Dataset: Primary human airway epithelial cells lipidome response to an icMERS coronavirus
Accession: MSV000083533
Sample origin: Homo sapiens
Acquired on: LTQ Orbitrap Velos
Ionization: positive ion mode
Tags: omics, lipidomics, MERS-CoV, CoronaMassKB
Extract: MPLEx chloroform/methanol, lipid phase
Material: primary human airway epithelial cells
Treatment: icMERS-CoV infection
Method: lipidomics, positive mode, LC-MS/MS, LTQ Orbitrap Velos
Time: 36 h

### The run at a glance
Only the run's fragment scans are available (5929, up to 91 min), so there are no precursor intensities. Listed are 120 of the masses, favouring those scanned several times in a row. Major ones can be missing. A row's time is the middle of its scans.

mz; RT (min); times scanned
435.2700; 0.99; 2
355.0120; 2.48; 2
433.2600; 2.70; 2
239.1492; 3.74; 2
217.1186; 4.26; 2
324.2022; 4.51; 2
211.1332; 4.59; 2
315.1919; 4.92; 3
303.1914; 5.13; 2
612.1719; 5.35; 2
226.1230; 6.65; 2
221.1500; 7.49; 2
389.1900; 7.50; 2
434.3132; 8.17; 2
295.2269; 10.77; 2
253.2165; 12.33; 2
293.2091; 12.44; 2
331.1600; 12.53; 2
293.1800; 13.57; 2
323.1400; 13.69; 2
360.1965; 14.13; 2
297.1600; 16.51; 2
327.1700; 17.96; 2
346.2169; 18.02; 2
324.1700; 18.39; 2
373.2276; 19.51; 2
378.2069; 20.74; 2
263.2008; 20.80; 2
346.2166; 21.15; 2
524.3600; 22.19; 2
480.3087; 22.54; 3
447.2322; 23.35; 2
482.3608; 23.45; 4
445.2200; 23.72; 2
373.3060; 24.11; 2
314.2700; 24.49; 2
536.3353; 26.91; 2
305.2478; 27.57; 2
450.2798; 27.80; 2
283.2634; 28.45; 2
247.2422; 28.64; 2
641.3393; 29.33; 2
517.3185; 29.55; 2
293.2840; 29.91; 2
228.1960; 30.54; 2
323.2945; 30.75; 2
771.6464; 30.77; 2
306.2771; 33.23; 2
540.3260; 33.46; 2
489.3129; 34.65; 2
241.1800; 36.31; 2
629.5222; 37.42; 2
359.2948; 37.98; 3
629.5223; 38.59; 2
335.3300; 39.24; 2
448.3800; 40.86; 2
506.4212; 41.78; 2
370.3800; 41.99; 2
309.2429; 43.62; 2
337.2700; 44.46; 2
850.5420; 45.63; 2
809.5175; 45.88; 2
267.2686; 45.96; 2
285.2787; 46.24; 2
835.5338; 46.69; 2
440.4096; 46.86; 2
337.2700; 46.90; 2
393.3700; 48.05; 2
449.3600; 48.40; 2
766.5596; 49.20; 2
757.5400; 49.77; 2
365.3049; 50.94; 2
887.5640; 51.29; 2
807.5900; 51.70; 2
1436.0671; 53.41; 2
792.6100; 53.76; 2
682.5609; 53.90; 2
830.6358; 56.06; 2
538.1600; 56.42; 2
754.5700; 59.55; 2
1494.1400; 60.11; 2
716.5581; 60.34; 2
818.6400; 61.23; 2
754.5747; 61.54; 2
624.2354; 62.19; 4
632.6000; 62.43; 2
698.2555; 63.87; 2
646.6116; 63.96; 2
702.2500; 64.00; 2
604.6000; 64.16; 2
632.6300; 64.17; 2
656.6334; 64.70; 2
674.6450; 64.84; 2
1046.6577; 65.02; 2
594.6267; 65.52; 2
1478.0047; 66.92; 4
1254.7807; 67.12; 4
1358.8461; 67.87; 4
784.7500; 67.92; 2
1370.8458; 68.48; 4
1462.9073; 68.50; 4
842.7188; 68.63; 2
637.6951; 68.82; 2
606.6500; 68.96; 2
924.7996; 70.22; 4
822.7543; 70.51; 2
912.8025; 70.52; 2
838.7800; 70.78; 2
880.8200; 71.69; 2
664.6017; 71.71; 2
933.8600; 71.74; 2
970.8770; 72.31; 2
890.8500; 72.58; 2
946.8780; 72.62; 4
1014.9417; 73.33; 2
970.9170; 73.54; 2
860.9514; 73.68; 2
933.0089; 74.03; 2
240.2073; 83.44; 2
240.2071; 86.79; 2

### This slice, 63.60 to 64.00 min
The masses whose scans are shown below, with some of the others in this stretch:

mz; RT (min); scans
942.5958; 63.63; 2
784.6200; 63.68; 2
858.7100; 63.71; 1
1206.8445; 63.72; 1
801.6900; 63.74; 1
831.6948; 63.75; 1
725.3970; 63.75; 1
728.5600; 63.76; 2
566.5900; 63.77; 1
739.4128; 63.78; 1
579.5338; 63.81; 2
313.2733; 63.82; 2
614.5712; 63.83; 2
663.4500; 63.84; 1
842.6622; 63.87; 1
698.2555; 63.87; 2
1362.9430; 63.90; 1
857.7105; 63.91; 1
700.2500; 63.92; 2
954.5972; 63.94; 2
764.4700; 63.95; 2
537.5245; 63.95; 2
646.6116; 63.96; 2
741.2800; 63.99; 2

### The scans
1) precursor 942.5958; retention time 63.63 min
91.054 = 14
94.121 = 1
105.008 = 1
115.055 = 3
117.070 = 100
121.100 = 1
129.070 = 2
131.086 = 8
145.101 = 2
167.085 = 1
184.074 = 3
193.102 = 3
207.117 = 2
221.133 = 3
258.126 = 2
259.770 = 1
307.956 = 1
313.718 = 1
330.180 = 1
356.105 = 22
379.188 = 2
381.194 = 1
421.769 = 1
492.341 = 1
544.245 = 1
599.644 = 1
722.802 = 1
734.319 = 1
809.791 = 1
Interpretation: Small ions: 131.086 C10H11+, 117.070 C9H9+, 91.054 C7H7+.

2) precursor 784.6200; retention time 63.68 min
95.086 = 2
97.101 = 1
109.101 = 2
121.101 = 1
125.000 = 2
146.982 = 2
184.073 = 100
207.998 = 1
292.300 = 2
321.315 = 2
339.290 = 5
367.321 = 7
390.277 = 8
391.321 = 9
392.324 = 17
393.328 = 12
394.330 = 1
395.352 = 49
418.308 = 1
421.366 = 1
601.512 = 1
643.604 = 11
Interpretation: The ion is C45H87NO7P+. (p = 0.99). Class: Glycerophospholipids.
Peaks:
- 643.604 = C43H79O3+ (C2H8NO4P lost)
- 395.352 = C25H47O3+
- 391.321 = C25H43O3+
- 390.277 = C20H41NO4P+
- 367.321 = C23H43O3+
- 339.290 = C21H39O3+
- 184.073 = C5H15NO4P+

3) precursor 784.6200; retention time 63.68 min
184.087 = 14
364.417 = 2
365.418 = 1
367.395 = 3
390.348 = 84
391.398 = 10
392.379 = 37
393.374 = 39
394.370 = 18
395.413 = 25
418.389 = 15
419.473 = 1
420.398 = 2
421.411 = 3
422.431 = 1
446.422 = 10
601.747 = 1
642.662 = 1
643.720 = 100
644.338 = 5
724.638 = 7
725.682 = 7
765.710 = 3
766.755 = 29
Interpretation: The ion is C45H87NO7P+. (p = 0.97). Class: Glycerophospholipids. This scan alone may not settle the call.
Peaks:
- 446.422 = C26H56NO4+
- 418.389 = C24H52NO4+
- 394.370 = C25H48NO2+
- 393.374 = C26H49O2+

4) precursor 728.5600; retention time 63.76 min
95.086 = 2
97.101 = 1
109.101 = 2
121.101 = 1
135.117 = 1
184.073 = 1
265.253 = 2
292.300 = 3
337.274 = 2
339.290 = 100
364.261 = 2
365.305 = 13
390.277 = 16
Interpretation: Ion C41H79NO7P+, likely [M+H]+ of C41H78NO7P; structure open. (p = 0.96). Class: Glycerophospholipids.
Peaks:
- 390.277 = C20H41NO4P+
- 365.305 = C23H41O3+
- 339.290 = C21H39O3+

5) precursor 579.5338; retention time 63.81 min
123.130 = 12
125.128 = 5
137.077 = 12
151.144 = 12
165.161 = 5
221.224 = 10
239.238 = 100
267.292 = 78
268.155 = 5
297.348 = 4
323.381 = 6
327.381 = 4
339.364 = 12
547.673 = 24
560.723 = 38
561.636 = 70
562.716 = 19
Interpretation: The ion is C37H71O4+. This scan alone may not settle the call.

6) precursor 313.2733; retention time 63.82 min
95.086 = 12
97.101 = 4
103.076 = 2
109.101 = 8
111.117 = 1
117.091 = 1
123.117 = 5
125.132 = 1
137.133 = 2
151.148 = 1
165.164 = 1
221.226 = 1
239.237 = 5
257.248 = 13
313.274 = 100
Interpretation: The ion is C19H37O3+. (p = 1.00). Class: Glycerolipids.
Peaks:
- 313.274 = C19H37O3+ precursor
- 257.248 = C16H33O2+ (C3H4O lost)
- 239.237 = C16H31O+ (C3H6O2 lost)
- 221.226 = C16H29+ (C3H8O3 lost)
- 165.164 = C12H21+ (C7H16O3 lost)
- 151.148 = C11H19+ (C8H18O3 lost)
- 137.133 = C10H17+ (C9H20O3 lost)
- 125.132 = C9H17+ (C10H20O3 lost)
- 123.117 = C9H15+ (C10H22O3 lost)
- 117.091 = C6H13O2+ (C13H24O lost)
- 111.117 = C8H15+
- 109.101 = C8H13+
- 103.076 = C5H11O2+
- 97.101 = C7H13+
- 95.086 = C7H11+

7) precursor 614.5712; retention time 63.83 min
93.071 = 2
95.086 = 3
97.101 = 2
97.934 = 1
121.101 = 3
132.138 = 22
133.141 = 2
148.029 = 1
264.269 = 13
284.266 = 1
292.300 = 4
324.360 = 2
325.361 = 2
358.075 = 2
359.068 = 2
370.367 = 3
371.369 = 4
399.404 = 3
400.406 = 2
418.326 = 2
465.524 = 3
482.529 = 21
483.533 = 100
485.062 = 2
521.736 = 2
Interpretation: Losses from the precursor: C5H8O4 to 482.529. Small ions: 132.138 C7H18NO+.

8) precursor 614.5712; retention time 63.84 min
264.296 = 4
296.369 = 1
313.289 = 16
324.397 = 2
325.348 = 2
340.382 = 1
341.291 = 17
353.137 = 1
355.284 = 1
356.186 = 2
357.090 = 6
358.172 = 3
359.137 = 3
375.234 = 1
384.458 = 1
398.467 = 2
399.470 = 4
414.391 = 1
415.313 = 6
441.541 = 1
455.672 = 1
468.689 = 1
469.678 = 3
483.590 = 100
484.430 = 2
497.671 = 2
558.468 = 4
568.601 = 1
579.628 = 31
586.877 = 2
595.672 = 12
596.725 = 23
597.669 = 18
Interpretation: Tentative composition C37H76NO5+.

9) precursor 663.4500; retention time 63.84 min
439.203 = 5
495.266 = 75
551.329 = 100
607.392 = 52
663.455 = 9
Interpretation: [M+H]+ of C42H63O4P, probably Tris(2,4-di-tert-butylphenyl)phosphate, CC(C)(C)c1ccc(OP(=O)(Oc2ccc(C(C)(C)C)cc2C(C)(C)C)Oc2ccc(C(C)(C)C)cc2C(C)(C)C)c(C(C)(C)C)c1. (p = 0.80). Class: Organic phosphoric acids and derivatives.
Peaks:
- 663.455 = C42H64O4P+ precursor
- 607.392 = C38H56O4P+ (C4H8 lost)
- 551.329 = C34H48O4P+ (C8H16 lost)
- 495.266 = C30H40O4P+ (C12H24 lost)
- 439.203 = C26H32O4P+
Chance of each structure for C42H63O4P [M+H]+:
- Tris(2,4-di-tert-butylphenyl)phosphate, CC(C)(C)c1ccc(OP(=O)(Oc2ccc(C(C)(C)C)cc2C(C)(C)C)Oc2ccc(C(C)(C)C)cc2C(C)(C)C)c(C(C)(C)C)c1: 0.80
- tris(3,5-ditert-butylphenyl) phosphate, CC(C)(C)c1cc(OP(=O)(Oc2cc(C(C)(C)C)cc(C(C)(C)C)c2)Oc2cc(C(C)(C)C)cc(C(C)(C)C)c2)cc(C(C)(C)C)c1: 0.04
- none of these: 0.16

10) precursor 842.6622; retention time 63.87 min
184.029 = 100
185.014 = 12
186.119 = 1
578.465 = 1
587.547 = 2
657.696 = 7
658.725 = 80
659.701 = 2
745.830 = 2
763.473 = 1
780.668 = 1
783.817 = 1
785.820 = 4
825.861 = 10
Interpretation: Tentative composition C48H93NO8P+. (p = 0.51).
Peaks:
- 658.725 = C46H92N+ (C2HO8P lost)
- 184.029 = C8H9O3P+•

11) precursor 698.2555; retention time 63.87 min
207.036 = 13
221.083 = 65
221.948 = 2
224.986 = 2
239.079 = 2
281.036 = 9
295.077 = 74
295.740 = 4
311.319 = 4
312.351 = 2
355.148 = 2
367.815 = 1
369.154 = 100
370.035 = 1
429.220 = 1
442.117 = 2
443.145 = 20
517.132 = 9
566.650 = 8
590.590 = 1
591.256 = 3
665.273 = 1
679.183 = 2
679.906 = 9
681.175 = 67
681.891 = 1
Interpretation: Reads as siloxane background ion. This scan alone may not settle the call. (p = 0.93)

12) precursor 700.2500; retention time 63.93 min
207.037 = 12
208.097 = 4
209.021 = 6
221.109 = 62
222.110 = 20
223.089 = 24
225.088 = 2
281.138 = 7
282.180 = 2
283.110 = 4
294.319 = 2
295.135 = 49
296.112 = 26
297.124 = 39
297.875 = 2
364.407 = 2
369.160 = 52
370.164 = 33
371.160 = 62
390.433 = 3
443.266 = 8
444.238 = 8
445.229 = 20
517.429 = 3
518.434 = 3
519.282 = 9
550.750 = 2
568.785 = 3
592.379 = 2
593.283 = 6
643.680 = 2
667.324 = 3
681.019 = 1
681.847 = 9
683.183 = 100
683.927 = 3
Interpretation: Reads as siloxane background ion. This scan alone may not settle the call. (p = 0.93)

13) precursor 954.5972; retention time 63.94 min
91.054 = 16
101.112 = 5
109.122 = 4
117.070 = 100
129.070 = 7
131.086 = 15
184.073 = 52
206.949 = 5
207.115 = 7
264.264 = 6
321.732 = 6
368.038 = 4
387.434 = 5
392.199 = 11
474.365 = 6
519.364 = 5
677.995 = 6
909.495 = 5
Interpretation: Small ions: 131.086 C10H11+, 129.070 C10H9+, 117.070 C9H9+, 91.054 C7H7+. Commonly read as 91.054 (benzyl or tropylium), though other structures fit.

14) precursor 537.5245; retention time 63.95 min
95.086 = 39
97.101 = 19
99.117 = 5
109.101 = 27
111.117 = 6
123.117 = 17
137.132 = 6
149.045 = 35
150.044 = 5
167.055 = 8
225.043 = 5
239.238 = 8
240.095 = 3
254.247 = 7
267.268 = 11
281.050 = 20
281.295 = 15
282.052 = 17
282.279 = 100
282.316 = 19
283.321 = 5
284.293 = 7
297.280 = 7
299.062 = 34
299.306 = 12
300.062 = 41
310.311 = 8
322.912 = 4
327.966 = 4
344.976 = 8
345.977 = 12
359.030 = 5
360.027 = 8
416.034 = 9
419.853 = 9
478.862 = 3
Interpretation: Small ions: 137.132 C10H17+, 123.117 C9H15+, 111.117 C8H15+, 109.101 C8H13+, 99.117 C7H15+, 97.101 C7H13+, 95.086 C7H11+.

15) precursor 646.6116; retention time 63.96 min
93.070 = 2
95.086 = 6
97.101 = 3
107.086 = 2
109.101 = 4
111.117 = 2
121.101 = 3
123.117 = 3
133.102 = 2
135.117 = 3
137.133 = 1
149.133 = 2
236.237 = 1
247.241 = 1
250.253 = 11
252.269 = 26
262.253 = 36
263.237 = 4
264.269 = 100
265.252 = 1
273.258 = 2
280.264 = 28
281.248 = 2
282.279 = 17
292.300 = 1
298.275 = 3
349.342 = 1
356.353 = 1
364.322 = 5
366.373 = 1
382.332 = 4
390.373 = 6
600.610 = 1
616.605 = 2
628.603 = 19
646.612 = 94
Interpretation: Lipid: Cer 42:3;O2 (C42H79NO3, [M+H]+).
Peaks:
- 646.612 = C42H80NO3+ precursor
- 628.603 = C42H78NO2+ (H2O lost)
- 390.373 = C26H48NO+
- 382.332 = C23H44NO3+
- 364.322 = C23H42NO2+
- 282.279 = C18H36NO+
- 280.264 = C18H34NO+
- 264.269 = C18H34N+
- 263.237 = C18H31O+
- 262.253 = C18H32N+
- 252.269 = C17H34N+
- 250.253 = C17H32N+
- 109.101 = C8H13+
- 95.086 = C7H11+

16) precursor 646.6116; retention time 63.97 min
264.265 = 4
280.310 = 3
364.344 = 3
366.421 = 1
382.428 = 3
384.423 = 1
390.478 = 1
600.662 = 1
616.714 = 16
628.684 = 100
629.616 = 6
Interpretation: The ion is C42H80NO3+. This scan alone may not settle the call. Much of the strong signal is not assigned to this ion.

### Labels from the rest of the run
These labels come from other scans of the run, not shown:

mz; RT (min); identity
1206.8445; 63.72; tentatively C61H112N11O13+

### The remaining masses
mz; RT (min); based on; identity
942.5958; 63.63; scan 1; not assigned
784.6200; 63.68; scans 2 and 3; C45H87NO7P+
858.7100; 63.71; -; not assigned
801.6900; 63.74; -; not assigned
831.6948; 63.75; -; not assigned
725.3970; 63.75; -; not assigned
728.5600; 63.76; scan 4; probably C41H78NO7P [M+H]+
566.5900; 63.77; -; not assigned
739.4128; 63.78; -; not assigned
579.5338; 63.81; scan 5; probably C37H71O4+
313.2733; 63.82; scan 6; C19H37O3+
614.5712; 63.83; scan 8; tentatively C37H76NO5+
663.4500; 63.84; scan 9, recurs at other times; likely Tris(2,4-di-tert-butylphenyl)phosphate, C42H63O4P [M+H]+, usually a lab contaminant (perhaps background, or a peak's tail)
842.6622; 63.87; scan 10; tentatively C48H93NO8P+
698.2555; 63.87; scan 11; probably a siloxane background ion
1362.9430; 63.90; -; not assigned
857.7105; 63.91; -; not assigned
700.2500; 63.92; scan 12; probably a siloxane background ion
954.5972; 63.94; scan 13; not assigned
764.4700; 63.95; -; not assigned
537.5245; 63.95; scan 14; not assigned
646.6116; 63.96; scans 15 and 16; Cer 42:3;O2, C42H79NO3 [M+H]+
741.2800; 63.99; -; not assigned